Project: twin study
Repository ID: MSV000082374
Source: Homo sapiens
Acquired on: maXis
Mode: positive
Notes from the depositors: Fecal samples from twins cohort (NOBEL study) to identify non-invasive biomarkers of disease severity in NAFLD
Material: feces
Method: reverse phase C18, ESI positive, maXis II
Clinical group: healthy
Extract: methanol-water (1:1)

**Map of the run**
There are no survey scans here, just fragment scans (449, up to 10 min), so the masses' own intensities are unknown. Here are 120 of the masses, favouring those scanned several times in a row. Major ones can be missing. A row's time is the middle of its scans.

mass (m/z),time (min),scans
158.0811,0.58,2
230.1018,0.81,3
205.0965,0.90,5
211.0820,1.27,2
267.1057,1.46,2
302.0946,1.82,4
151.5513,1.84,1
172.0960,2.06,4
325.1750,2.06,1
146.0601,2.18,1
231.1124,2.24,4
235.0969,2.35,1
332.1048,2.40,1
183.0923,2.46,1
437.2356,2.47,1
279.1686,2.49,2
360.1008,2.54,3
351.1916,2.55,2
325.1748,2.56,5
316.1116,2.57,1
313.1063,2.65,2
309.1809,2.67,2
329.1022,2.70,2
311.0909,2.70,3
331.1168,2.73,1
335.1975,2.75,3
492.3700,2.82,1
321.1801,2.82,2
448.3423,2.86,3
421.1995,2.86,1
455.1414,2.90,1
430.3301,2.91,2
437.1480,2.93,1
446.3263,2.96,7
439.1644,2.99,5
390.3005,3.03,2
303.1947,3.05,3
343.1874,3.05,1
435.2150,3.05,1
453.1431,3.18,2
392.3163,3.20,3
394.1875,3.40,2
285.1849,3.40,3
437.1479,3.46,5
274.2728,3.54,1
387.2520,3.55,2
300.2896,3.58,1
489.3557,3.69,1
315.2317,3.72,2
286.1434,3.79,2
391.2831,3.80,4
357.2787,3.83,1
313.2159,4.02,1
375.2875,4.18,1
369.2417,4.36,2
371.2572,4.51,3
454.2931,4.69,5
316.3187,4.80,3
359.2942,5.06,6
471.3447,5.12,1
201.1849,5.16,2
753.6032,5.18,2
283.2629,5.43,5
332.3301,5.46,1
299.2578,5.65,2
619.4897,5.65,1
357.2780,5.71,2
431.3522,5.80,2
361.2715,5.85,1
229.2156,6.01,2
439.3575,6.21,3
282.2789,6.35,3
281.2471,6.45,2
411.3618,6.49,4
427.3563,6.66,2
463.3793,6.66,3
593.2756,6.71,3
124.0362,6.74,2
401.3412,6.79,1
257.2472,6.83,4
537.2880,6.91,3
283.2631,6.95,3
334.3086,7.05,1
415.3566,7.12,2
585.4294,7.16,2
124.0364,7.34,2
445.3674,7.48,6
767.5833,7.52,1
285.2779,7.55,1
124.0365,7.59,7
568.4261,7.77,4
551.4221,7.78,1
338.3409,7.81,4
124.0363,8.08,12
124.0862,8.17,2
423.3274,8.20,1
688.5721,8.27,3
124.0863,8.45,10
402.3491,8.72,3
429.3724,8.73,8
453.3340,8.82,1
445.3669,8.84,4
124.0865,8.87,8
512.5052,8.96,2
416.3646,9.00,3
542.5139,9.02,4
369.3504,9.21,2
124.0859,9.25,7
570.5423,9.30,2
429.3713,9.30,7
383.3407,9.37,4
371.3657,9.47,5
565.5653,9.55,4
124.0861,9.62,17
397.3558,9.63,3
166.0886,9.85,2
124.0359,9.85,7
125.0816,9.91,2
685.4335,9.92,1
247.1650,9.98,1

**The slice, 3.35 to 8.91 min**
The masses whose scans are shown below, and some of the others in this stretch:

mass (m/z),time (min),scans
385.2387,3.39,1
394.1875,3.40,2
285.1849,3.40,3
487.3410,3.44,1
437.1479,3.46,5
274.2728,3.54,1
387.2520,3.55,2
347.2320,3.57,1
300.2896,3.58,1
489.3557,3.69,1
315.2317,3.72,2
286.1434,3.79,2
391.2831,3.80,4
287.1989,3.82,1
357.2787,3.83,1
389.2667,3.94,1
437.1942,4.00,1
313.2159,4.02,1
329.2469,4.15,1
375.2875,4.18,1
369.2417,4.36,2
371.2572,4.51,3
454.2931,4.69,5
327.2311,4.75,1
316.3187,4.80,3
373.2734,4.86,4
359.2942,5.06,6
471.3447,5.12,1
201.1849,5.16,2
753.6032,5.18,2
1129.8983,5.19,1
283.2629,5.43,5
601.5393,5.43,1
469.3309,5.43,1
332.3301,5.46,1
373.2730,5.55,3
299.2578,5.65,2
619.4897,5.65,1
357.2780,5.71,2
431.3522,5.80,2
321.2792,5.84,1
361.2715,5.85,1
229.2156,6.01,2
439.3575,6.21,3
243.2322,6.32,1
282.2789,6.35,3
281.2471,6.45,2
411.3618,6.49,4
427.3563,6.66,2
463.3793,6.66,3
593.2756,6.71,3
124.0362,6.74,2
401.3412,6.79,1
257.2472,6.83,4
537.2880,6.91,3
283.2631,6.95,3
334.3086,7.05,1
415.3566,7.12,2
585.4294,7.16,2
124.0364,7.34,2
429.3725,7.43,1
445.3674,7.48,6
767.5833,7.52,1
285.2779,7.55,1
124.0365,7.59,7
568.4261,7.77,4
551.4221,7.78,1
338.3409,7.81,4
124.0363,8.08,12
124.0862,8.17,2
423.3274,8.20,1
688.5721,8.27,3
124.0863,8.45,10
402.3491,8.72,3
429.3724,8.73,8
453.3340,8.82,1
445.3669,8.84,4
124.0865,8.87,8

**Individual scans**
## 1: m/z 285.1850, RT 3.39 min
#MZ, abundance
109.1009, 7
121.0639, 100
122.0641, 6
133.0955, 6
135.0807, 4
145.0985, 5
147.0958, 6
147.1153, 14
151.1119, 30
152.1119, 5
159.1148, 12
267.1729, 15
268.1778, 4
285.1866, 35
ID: Tentative composition C19H25O2+. A better scan would help confirm this.
Peaks: 109.1009 C8H13+; 121.0639 C8H9O+; 135.0807 C9H11O+; 147.1153 C11H15+; 151.1119 C10H15O+; 267.1729 C19H23O+ (H2O lost); 285.1866 C19H25O2+ (precursor)
Possible structures (probability): Androsta-1,4-Dien-3,17-Dione, CC12C=CC(=O)C=C1CCC1C2CCC2(C)C(=O)CCC12 as [M+H]+ (0.21); CC12C=CC(=O)C=C1CCC1C2CCC2(C)C(O)CCC12O as [M+H-H2O]+ (0.03); something else (0.76)

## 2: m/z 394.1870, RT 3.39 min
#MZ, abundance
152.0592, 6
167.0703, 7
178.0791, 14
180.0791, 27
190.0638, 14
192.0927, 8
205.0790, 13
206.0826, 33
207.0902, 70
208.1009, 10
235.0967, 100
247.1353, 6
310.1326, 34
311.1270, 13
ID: Likely formula C21H23N5O3 ([M+H]+, ion C21H24N5O3+).
Peaks: 167.0703 C9H11O3+; 180.0791 C13H10N+; 190.0638 C14H8N+; 206.0826 C14H10N2+•; 207.0902 C14H11N2+; 235.0967 C14H11N4+; 311.1270 C20H15N4+
Possible structures for C21H23N5O3 [M+H]+ (probability): CCCCC(=O)N(CC(=O)O)Cc1ccc(-c2ccccc2-c2nn[nH]n2)cc1 (0.49); CCCCC(=O)OCC(=O)NCc1ccc(-c2ccccc2-c2nn[nH]n2)cc1 (0.04); something else (0.47)

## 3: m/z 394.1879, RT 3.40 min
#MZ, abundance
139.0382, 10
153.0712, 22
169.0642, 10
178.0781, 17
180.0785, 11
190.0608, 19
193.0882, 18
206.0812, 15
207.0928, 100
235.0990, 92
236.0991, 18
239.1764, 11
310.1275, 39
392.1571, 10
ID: Tentative composition C21H24N5O3+.
Peaks: 139.0382 C7H7O3+; 169.0642 C12H9O+; 178.0781 C14H10+•; 180.0785 C10H12O3+•; 190.0608 C9H8N3O2+; 193.0882 C14H11N+•; 206.0812 C11H12NO3+; 235.0990 C16H13NO+•; 310.1275 C16H16N5O2+ (C5H8O lost)
Possible structures for C21H23N5O3 [M+H]+ (probability): CCCCC(=O)N(CC(=O)O)Cc1ccc(-c2ccccc2-c2nn[nH]n2)cc1 (0.21); CCCC(=O)N(Cc1ccc(-c2ccccc2-c2nn[nH]n2)cc1)C(C)C(=O)O (0.11); CC(=O)N(Cc1ccc(-c2ccccc2-c2nn[nH]n2)cc1)C(C(=O)O)C(C)C (0.11); CCCC(=O)N(Cc1ccc(-c2ccccc2)c(-c2nn[nH]n2)c1)C(C)C(=O)O (0.08); something else (0.49)

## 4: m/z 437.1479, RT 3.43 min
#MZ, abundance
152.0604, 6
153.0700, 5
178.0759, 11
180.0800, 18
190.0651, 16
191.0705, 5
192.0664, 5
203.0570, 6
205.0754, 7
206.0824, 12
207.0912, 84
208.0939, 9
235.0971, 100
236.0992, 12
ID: C22H21ClN6O2, seen as [M+H]+. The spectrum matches Losartan carboxylic acid, C(C)CCc1nc(Cl)c(C(=O)O)n1Cc1ccc(-c2ccccc2-c2nn[nH]n2)cc1 (MSI level 2). Compound class: Benzene and substituted derivatives.
Peaks: 153.0700 C12H9+; 180.0800 C13H10N+; 190.0651 C14H8N+; 203.0570 C8H12ClN2O2+ (piece *n1c(CCCC)nc(Cl)c1C(=O)O); 205.0754 C14H9N2+; 206.0824 C14H10N2+•; 207.0912 C14H11N2+; 235.0971 C14H11N4+ (piece *Cc1ccc(-c2ccccc2-c2nn[nH]n2)cc1)

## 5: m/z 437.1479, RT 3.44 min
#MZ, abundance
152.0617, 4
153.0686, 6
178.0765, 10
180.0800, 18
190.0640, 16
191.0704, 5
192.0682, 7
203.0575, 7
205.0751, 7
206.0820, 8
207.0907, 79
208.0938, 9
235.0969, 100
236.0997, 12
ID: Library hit: Losartan carboxylic acid; C22H21ClN6O2; [M+H]+; CCCCc1nc(Cl)c(C(=O)O)n1Cc1ccc(-c2ccccc2-c2nn[nH]n2)cc1.
Peaks: 153.0686 C12H9+; 180.0800 C13H10N+; 190.0640 C14H8N+; 203.0575 C8H12ClN2O2+ (piece *n1c(CCCC)nc(Cl)c1C(=O)O); 205.0751 C14H9N2+; 207.0907 C14H11N2+; 235.0969 C14H11N4+ (piece *Cc1ccc(-c2ccccc2-c2nn[nH]n2)cc1)

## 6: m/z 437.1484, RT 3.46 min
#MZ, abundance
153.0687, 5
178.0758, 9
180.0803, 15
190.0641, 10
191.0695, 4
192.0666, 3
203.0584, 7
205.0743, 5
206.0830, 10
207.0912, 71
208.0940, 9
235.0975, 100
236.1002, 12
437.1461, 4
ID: Losartan carboxylic acid, C22H21ClN6O2, [M+H]+, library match (level 2). SMILES CCCCc1nc(Cl)c(C(=O)O)n1Cc1ccc(-c2ccccc2-c2nn[nH]n2)cc1. Belongs to Benzene and substituted derivatives.
Peaks: 153.0687 C12H9+; 180.0803 C13H10N+; 190.0641 C14H8N+; 207.0912 C14H11N2+; 437.1461 C22H22ClN6O2+ (precursor)

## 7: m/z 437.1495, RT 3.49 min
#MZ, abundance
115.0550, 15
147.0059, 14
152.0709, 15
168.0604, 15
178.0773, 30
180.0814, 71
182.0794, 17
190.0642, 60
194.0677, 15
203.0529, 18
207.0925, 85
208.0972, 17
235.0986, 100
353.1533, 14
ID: Likely Losartan carboxylic acid, CCCCc1nc(Cl)c(C(=O)O)n1Cc1ccc(-c2ccccc2-c2nn[nH]n2)cc1 (C22H21ClN6O2, [M+H]+).
Peaks: 152.0709 C8H10NO2+; 178.0773 C14H10+•; 190.0642 C14H8N+; 207.0925 C13H16Cl+; 235.0986 C13H16ClN2+; 353.1533 C20H22ClN4+ (C2N2O2 lost)
Possible structures for C22H21ClN6O2 [M+H]+ (probability): Losartan carboxylic acid, CCCCc1nc(Cl)c(C(=O)O)n1Cc1ccc(-c2ccccc2-c2nn[nH]n2)cc1 (0.79); something else (0.21)

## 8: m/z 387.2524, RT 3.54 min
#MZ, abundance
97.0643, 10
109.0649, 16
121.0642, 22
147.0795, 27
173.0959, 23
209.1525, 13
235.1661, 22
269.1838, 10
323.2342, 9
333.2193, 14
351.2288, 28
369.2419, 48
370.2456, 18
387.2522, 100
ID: Likely formula C24H34O4 ([M+H]+, ion C24H35O4+). Likely class: Steroids and steroid derivatives.
Peaks: 97.0643 C6H9O+; 109.0649 C7H9O+; 121.0642 C8H9O+; 147.0795 C10H11O+; 173.0959 C12H13O+; 209.1525 C13H21O2+; 323.2342 C23H31O+ (CH2O2 + H2O lost); 333.2193 C24H29O+ (3 H2O lost); 351.2288 C24H31O2+ (2 H2O lost); 369.2419 C24H33O3+ (H2O lost); 387.2522 C24H35O4+ (precursor)
Possible structures for C24H34O4 [M+H]+ (probability): 7alpha-Hydroxy-3-oxochola-1,4-dien-24-oic Acid, CC(CCC(=O)O)C1CCC2C3C(O)CC4=CC(=O)C=CC4(C)C3CCC12C (0.19); CC(CCC(=O)O)C1CCC2C3CC(O)C4=CC(=O)C=CC4(C)C3CCC12C (0.09); 12alpha-Hydroxy-3-oxochola-1,4-dien-24-oic Acid, CC(CCC(=O)O)C1CCC2C3CCC4=CC(=O)C=CC4(C)C3CC(O)C12C (0.05); something else (0.67)

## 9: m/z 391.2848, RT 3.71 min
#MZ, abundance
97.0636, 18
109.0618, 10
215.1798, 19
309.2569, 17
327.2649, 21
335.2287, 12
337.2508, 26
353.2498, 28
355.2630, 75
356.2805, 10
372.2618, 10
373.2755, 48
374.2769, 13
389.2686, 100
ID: Composition C24H39O4+; not identified further. A better scan would help confirm this.

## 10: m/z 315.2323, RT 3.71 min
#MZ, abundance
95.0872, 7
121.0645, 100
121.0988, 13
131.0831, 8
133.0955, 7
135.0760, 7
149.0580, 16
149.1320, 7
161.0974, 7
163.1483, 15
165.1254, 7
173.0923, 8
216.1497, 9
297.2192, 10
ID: Composition C21H31O2+; not identified further.
Peaks: 121.0645 C8H9O+; 149.1320 C11H17+; 163.1483 C12H19+; 297.2192 C21H29O+ (H2O lost)
Possible structures for C21H30O2 [M+H]+ (probability): CCC1(O)CCC2C3CCC4=CC(=O)C=CC4(C)C3CCC21C (0.24); 17beta-Hydroxy-7alpha,17-dimethylandrosta-1,4-dien-3-one, CC1CC2=CC(=O)C=CC2(C)C2CCC3(C)C(CCC3(C)O)C12 (0.19); COc1ccc2c(c1)CCC1C2CCC2(C)C(O)CC(C)(C)C12 (0.10); 3-Methoxy-19-nor-17alpha-pregna-1,3,5(10)-trien-17beta-ol, CCC1(O)CCC2C3CCc4cc(OC)ccc4C3CCC21C (0.09); something else (0.38)

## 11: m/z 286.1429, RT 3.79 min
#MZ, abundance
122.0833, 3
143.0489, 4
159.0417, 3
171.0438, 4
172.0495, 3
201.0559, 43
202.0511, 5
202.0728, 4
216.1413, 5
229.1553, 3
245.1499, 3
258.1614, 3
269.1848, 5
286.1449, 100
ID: Formula candidates: C17H20NO3+, score 0.22. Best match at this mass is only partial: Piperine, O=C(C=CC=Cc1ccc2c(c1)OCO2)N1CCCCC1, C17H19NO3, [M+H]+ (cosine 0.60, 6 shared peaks).

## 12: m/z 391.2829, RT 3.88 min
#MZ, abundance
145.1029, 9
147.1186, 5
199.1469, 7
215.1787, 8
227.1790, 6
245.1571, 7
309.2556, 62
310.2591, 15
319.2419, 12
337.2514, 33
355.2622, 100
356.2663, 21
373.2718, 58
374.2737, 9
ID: Level 3: C24H38O4 | [M+H]+ | 12-Ketolithocholic acid or isomer | CC(CCC(=O)O)C1CCC2C3CCC4CC(O)CCC4(C)C3CC(=O)C12C.
Peaks: 199.1469 C15H19+; 215.1787 C16H23+; 227.1790 C17H23+; 309.2556 C23H33+; 319.2419 C24H31+; 337.2514 C24H33O+ (3 H2O lost); 355.2622 C24H35O2+ (2 H2O lost); 373.2718 C24H37O3+ (H2O lost)

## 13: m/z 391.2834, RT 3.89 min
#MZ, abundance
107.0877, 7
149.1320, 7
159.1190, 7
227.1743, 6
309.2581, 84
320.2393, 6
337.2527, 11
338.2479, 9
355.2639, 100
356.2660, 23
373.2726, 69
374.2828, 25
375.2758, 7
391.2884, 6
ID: Composition C24H39O4+; not identified further. Likely class: Steroids and steroid derivatives. A better scan would help confirm this.
Peaks: 149.1320 C11H17+; 309.2581 C23H33+; 337.2527 C24H33O+ (3 H2O lost); 355.2639 C24H35O2+ (2 H2O lost); 373.2726 C24H37O3+ (H2O lost)

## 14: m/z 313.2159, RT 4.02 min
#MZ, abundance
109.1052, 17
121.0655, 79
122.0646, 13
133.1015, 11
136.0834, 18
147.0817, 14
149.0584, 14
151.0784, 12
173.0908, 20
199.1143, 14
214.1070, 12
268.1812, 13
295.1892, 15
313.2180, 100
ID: Low-mass fragments fit 133.1015 C10H13+. Formula: undetermined. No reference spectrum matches.

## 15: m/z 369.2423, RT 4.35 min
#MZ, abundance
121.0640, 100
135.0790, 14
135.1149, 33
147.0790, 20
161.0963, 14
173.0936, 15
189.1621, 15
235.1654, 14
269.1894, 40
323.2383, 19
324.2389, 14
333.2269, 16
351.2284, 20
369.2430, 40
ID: Tentatively CC(C=CC(=O)O)C1CCC2C3CCC4=CC(=O)C=CC4(C)C3CCC12C (C24H32O3, [M+H]+). A better scan would help confirm this.
Peaks: 121.0640 C8H9O+; 135.0790 C9H11O+; 147.0790 C10H11O+; 161.0963 C11H13O+; 189.1621 C14H21+; 269.1894 C19H25O+; 351.2284 C24H31O2+ (H2O lost); 369.2430 C24H33O3+ (precursor)
Possible structures for C24H32O3 [M+H]+ (probability): CC(C=CC(=O)O)C1CCC2C3CCC4=CC(=O)C=CC4(C)C3CCC12C (0.66); something else (0.34)

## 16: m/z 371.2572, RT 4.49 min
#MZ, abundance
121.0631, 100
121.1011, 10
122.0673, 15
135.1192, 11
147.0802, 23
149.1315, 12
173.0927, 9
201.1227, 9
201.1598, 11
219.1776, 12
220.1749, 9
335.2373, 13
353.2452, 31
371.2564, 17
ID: Tentative composition C24H35O3+. A better scan would help confirm this. Much of the strong signal is not assigned to this ion.

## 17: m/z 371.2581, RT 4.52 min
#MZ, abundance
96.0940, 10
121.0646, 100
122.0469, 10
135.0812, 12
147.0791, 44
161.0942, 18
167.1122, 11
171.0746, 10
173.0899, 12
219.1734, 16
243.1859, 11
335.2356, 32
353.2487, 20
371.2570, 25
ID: Composition C24H35O3+; not identified further.
Peaks: 121.0646 C8H9O+; 147.0791 C10H11O+; 219.1734 C15H23O+; 335.2356 C24H31O+ (2 H2O lost); 371.2570 C24H35O3+ (precursor)

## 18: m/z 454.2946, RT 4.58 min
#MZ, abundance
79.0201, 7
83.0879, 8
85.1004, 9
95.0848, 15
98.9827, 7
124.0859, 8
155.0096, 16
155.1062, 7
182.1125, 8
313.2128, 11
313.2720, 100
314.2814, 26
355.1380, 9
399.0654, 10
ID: LPE 16:0, C21H44NO7P, [M+H]+; lysophosphatidylethanolamine by its class-specific fragments.
Peaks: 85.1004 C6H13+; 95.0848 C7H11+; 155.0096 C3H8O5P+; 155.1062 C9H15O2+; 313.2128 C14H34O5P+; 313.2720 C19H37O3+

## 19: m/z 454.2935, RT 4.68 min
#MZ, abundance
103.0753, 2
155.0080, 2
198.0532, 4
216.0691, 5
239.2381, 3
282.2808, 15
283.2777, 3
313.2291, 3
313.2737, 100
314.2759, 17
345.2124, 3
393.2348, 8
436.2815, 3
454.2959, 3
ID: [M+H]+ of LPE 16:0, C21H44NO7P (rule-based lipid annotation).
Peaks: 313.2737 C19H37O3+; 454.2959 C21H45NO7P+ (precursor)

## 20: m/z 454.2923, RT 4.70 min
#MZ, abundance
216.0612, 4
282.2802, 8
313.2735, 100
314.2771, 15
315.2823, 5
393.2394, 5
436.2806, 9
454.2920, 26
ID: [M+H]+ of LPE 16:0, C21H44NO7P (rule-based lipid annotation). Branching and the place of the chain on the backbone are not determined.
Peaks: 216.0612 C5H15NO6P+; 313.2735 C19H37O3+; 393.2394 C19H38O6P+ (C2H7NO lost); 436.2806 C21H43NO6P+ (H2O lost); 454.2920 C21H45NO7P+ (precursor)

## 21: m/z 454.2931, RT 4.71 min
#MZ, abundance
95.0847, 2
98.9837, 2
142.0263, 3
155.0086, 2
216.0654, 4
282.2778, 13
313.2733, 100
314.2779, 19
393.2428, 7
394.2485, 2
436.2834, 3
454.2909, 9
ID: Level 3: LPE 16:0 | C21H44NO7P | [M+H]+.
Peaks: 282.2778 C18H36NO+; 313.2733 C19H37O3+; 454.2909 C21H45NO7P+ (precursor)

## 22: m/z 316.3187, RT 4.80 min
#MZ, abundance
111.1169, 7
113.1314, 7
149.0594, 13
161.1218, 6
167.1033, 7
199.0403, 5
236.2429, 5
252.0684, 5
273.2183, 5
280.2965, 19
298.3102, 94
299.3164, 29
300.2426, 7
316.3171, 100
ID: Mass differences fit 2 H2O to 280.2965. Formula candidates: C19H42NO2+, score 0.70. If right, neutral C19H41NO2, [M+H]+. If C19H42NO2+: fragment formulas: 298.3102 C19H40NO+, 113.1314 C8H17+, 111.1169 C8H15+. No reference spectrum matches.

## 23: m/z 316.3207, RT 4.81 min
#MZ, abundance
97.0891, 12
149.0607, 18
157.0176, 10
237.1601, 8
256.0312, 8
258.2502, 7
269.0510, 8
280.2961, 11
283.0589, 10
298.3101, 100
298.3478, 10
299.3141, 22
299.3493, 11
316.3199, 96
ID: Likely formula C19H41NO2 ([M+H]+, ion C19H42NO2+).
Peaks: 298.3101 C19H40NO+ (H2O lost); 316.3199 C19H42NO2+ (precursor)

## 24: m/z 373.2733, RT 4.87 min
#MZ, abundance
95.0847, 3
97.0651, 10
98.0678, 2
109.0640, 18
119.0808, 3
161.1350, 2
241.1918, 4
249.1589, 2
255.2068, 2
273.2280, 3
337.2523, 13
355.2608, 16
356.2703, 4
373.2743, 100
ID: Composition C24H37O3+; not identified further.
Peaks: 95.0847 C7H11+; 97.0651 C6H9O+; 109.0640 C7H9O+; 337.2523 C24H33O+ (2 H2O lost); 355.2608 C24H35O2+ (H2O lost); 356.2703 C24H36O2+•; 373.2743 C24H37O3+ (precursor)

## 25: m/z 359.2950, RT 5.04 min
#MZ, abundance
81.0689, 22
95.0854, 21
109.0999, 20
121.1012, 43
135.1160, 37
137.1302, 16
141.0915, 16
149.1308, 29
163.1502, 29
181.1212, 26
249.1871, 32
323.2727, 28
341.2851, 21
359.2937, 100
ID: [M+H-H2O]+ of C24H40O3; probably Lithocholic acid, CC(CCC(=O)O)C1CCC2C3CCC4CC(O)CCC4(C)C3CCC12C or a near isomer.

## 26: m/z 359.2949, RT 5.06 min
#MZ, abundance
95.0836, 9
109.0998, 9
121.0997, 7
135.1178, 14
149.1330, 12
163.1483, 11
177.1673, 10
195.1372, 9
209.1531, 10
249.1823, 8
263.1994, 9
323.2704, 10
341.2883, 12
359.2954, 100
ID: Tentatively Lithocholic acid, CC(CCC(=O)O)C1CCC2C3CCC4CC(O)CCC4(C)C3CCC12C (C24H40O3, [M+H-H2O]+).
Peaks: 109.0998 C8H13+; 121.0997 C9H13+; 163.1483 C12H19+; 195.1372 C12H19O2+; 209.1531 C13H21O2+; 263.1994 C17H27O2+ (C7H12 lost); 323.2704 C24H35+ (2 H2O lost); 359.2954 C24H39O2+ (precursor)
Possible structures for C24H40O3 [M+H-H2O]+ (probability): Lithocholic acid, CC(CCC(=O)O)C1CCC2C3CCC4CC(O)CCC4(C)C3CCC12C (0.52); CC(CCC(=O)O)C1CCC2C3CCC4(O)CCCCC4(C)C3CCC12C (0.04); CC(CCC(=O)O)C1CCC2C3CCC4CCCC(O)C4(C)C3CCC12C (0.04); something else (0.40)

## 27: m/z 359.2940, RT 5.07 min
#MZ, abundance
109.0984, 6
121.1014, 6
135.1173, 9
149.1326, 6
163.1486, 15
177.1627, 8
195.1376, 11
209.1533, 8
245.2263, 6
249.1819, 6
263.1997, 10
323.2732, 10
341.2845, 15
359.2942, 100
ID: Tentatively Lithocholic acid, CC(CCC(=O)O)C1CCC2C3CCC4CC(O)CCC4(C)C3CCC12C (C24H40O3, [M+H-H2O]+). Likely class: Steroids and steroid derivatives.
Peaks: 121.1014 C9H13+; 135.1173 C10H15+; 149.1326 C11H17+; 163.1486 C12H19+; 177.1627 C13H21+; 195.1376 C12H19O2+; 209.1533 C13H21O2+; 245.2263 C18H29+; 263.1997 C17H27O2+ (C7H12 lost); 323.2732 C24H35+ (2 H2O lost); 341.2845 C24H37O+ (H2O lost); 359.2942 C24H39O2+ (precursor)
Possible structures for C24H40O3 [M+H-H2O]+ (probability): Lithocholic acid, CC(CCC(=O)O)C1CCC2C3CCC4CC(O)CCC4(C)C3CCC12C (0.50); CC(CCC(=O)O)C1CCC2C3CCC4(O)CCCCC4(C)C3CCC12C (0.04); CC(CCC(=O)O)C1CCC2C3CCC4CCCC(O)C4(C)C3CCC12C (0.04); something else (0.42)

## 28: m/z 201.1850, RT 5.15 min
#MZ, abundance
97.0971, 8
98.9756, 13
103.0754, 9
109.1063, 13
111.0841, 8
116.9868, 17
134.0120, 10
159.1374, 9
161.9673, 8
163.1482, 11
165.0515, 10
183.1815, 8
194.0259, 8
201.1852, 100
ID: Tentative composition C12H25O2+.

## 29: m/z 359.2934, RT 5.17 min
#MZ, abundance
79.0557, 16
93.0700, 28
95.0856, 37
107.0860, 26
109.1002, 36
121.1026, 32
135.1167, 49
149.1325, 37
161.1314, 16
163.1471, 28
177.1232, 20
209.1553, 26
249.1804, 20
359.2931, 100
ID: Composition C24H39O2+; not identified further.

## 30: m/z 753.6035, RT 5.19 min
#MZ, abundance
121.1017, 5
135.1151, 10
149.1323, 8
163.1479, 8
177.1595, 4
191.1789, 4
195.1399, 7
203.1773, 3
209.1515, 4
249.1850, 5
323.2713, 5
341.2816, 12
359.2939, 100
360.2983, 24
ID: Composition C48H81O6+; not identified further. Likely class: Steroids and steroid derivatives.
Peaks: 121.1017 C9H13+; 149.1323 C11H17+; 163.1479 C12H19+; 249.1850 C16H25O2+; 323.2713 C24H35+; 341.2816 C24H37O+; 359.2939 C24H39O2+

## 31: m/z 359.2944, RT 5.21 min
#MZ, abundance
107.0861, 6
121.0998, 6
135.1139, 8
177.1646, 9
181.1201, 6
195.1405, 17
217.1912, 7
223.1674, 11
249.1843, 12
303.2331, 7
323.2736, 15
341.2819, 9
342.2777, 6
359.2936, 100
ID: Composition C24H39O2+; not identified further.

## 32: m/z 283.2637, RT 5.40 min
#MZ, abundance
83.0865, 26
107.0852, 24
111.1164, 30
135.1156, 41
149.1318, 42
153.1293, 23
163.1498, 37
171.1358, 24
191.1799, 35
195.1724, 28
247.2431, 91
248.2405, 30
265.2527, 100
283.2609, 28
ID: Composition C18H35O2+; not identified further. A better scan would help confirm this.

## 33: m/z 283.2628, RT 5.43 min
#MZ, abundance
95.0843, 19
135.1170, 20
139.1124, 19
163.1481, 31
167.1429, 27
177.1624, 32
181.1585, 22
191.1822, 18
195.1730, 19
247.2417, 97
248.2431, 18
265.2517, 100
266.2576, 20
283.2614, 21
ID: Composition C18H35O2+; not identified further.
Peaks: 95.0843 C7H11+; 135.1170 C10H15+; 167.1429 C11H19O+; 181.1585 C12H21O+; 195.1730 C13H23O+ (C5H12O lost); 247.2417 C18H31+ (2 H2O lost); 265.2517 C18H33O+ (H2O lost); 283.2614 C18H35O2+ (precursor)

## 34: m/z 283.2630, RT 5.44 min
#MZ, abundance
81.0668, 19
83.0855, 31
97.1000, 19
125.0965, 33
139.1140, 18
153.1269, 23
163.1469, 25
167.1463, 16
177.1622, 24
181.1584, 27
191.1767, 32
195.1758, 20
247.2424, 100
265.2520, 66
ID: Composition C18H35O2+; not identified further. A better scan would help confirm this.
Peaks: 83.0855 C6H11+; 97.1000 C7H13+; 125.0965 C8H13O+; 153.1269 C10H17O+; 181.1584 C12H21O+; 247.2424 C18H31+ (2 H2O lost); 265.2520 C18H33O+ (H2O lost)

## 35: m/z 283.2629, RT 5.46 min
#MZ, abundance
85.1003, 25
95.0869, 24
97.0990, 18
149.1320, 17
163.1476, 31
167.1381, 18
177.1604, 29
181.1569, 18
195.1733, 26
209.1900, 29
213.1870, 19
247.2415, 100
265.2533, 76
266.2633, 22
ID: Composition C18H35O2+; not identified further.
Peaks: 85.1003 C6H13+; 149.1320 C11H17+; 181.1569 C12H21O+; 195.1733 C13H23O+ (C5H12O lost); 209.1900 C14H25O+ (C4H10O lost); 247.2415 C18H31+ (2 H2O lost); 265.2533 C18H33O+ (H2O lost)

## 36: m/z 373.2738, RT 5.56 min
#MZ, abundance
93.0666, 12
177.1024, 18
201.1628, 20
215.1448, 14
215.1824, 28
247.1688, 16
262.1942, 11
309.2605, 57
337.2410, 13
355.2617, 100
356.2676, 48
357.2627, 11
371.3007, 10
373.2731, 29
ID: Composition C24H37O3+; not identified further.

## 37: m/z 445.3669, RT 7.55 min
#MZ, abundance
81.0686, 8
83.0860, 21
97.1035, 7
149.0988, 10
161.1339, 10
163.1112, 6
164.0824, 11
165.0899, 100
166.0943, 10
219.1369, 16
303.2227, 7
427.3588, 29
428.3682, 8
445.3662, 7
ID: Composition C29H49O3+; not identified further.
Peaks: 81.0686 C6H9+; 83.0860 C6H11+; 163.1112 C11H15O+; 164.0824 C10H12O2+•; 165.0899 C10H13O2+; 219.1369 C14H19O2+; 445.3662 C29H49O3+ (precursor)

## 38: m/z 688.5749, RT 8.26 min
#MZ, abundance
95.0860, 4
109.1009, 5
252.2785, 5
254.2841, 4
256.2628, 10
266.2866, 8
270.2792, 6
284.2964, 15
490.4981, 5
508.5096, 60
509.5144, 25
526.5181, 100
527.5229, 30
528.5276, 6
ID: Likely formula C39H77NO8 ([M+H]+, ion C39H78NO8+). Likely class: Sphingolipids.
Peaks: 95.0860 C7H11+; 109.1009 C8H13+; 254.2841 C17H36N+; 256.2628 C16H34NO+; 270.2792 C17H36NO+; 490.4981 C33H64NO+; 508.5096 C33H66NO2+; 526.5181 C33H68NO3+

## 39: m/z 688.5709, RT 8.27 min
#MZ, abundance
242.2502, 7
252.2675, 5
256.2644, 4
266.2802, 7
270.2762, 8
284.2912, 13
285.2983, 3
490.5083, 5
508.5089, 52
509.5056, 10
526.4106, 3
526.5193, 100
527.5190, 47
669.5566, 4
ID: Likely formula C39H77NO8 ([M+H]+, ion C39H78NO8+).
Peaks: 252.2675 C17H34N+; 508.5089 C33H66NO2+; 509.5056 C37H65+; 526.5193 C33H68NO3+; 527.5190 C37H67O+

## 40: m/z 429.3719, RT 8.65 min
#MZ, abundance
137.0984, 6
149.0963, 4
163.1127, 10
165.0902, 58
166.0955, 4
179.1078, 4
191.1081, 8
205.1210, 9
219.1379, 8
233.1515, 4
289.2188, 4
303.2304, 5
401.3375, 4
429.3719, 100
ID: Composition C29H49O2+; not identified further.
Peaks: 149.0963 C10H13O+; 165.0902 C10H13O2+; 205.1210 C13H17O2+; 219.1379 C14H19O2+; 233.1515 C15H21O2+; 303.2304 C20H31O2+; 401.3375 C27H45O2+ (C2H4 lost); 429.3719 C29H49O2+ (precursor)
Possible structures (probability): Cc1c(C)c2c(c(C)c1O)C=CC(C)(CCCC(C)CCCC(C)CCCC(C)C)O2 as [M+H]+ (0.12); Tocopherylquinone, CC1=C(C)C(=O)C(CCC(C)(O)CCCC(C)CCCC(C)CCCC(C)C)=C(C)C1=O as [M+H-H2O]+ (0.09); Cc1c(C)c2c(c(C)c1O)CCC(C)(CCCC(C)CCCC(C)CCCC(C)(C)O)O2 as [M+H-H2O]+ (0.04); 13-hydroxy-alpha-tocopherol, Cc1c(C)c2c(c(C)c1O)CCC(C)(CCCC(C)CCCC(C)CCCC(C)CO)O2 as [M+H-H2O]+ (0.03); something else (0.72)

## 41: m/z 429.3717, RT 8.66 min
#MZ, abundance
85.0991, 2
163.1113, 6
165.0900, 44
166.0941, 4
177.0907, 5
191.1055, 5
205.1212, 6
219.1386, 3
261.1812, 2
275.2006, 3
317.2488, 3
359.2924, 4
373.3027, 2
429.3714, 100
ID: Composition C29H49O2+; not identified further. Likely class: Prenol lipids.
Peaks: 163.1113 C11H15O+; 165.0900 C10H13O2+; 177.0907 C11H13O2+; 191.1055 C12H15O2+; 205.1212 C13H17O2+; 275.2006 C18H27O2+; 359.2924 C24H39O2+ (C5H10 lost); 429.3714 C29H49O2+ (precursor)
Possible structures for C29H48O2 [M+H]+ (probability): Cc1c(C)c2c(c(C)c1O)CCC(C)(C=CCC(C)CCCC(C)CCCC(C)C)O2 (0.26); something else (0.74)

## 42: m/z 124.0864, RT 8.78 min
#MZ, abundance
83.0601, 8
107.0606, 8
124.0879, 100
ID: Composition C6H10N3+; not identified further.
Peaks: 83.0601 C4H7N2+ (C2H3N lost); 107.0606 C6H7N2+ (NH3 lost); 124.0879 C6H10N3+ (precursor)

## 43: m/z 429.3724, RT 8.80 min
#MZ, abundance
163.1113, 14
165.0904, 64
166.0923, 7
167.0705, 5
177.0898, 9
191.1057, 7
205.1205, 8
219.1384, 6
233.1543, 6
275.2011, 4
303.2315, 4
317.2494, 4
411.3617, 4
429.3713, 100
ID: Composition C29H49O2+; not identified further. Likely class: Prenol lipids.
Peaks: 163.1113 C11H15O+; 165.0904 C10H13O2+; 177.0898 C11H13O2+; 191.1057 C12H15O2+; 205.1205 C13H17O2+; 219.1384 C14H19O2+; 233.1543 C15H21O2+; 275.2011 C18H27O2+; 303.2315 C20H31O2+; 411.3617 C29H47O+ (H2O lost); 429.3713 C29H49O2+ (precursor)

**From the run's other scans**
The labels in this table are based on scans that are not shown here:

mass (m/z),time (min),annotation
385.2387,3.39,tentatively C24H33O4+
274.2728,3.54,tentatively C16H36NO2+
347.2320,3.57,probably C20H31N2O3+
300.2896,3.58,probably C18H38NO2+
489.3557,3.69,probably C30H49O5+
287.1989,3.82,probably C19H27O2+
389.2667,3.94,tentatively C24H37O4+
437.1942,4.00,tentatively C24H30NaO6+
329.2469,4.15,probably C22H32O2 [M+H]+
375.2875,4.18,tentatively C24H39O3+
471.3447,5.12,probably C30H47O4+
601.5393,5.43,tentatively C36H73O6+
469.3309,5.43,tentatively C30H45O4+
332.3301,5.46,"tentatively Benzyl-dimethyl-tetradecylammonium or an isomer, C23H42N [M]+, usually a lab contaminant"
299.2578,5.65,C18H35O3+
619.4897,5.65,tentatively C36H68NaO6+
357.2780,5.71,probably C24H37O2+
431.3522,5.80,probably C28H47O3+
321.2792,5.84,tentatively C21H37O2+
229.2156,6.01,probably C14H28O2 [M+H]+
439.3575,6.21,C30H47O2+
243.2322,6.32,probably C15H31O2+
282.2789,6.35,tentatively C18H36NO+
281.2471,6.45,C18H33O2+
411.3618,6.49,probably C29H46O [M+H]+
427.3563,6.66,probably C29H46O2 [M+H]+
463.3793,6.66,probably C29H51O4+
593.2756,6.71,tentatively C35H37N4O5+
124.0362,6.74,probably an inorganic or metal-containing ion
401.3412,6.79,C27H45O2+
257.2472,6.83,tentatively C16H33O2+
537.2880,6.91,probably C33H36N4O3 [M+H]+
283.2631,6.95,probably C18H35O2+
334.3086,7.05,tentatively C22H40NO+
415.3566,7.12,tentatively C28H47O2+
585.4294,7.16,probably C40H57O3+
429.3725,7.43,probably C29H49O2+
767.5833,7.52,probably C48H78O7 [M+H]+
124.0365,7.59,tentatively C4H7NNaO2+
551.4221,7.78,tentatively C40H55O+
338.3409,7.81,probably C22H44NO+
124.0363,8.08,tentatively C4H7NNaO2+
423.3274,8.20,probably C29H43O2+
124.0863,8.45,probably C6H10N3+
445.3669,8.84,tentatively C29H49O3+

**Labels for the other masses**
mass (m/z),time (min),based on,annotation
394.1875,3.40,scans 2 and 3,probably C21H23N5O3 [M+H]+
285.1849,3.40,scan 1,tentatively C19H25O2+
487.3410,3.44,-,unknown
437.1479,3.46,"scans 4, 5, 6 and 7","putatively Losartan carboxylic acid, C22H21ClN6O2 [M+H]+"
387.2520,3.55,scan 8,probably C24H34O4 [M+H]+
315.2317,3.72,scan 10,C21H31O2+
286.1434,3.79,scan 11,unknown
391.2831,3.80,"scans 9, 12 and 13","tentatively 12-Ketolithocholic acid or an isomer, C24H38O4 [M+H]+"
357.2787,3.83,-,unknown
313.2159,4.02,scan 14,unknown
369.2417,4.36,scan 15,"tentatively CC(C=CC(=O)O)C1CCC2C3CCC4=CC(=O)C=CC4(C)C3CCC12C, C24H32O3 [M+H]+"
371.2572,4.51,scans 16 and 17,tentatively C24H35O3+ (the spectrum may be mixed)
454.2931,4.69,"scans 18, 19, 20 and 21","LPE 16:0, C21H44NO7P [M+H]+"
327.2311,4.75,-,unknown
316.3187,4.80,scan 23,probably C19H41NO2 [M+H]+
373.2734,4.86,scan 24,C24H37O3+
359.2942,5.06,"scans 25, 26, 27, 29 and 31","likely Lithocholic acid or an isomer, C24H40O3 [M+H-H2O]+"
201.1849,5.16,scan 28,tentatively C12H25O2+
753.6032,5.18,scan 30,C48H81O6+
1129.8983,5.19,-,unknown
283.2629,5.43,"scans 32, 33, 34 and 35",probably C18H35O2+
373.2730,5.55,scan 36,probably C24H37O3+
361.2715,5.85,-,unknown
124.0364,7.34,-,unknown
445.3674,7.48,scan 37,C29H49O3+
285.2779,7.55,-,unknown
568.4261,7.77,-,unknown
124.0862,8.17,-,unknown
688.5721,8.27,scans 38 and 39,probably C39H77NO8 [M+H]+
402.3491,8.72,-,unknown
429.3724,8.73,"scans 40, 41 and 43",C29H49O2+
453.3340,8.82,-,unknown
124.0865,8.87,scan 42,C6H10N3+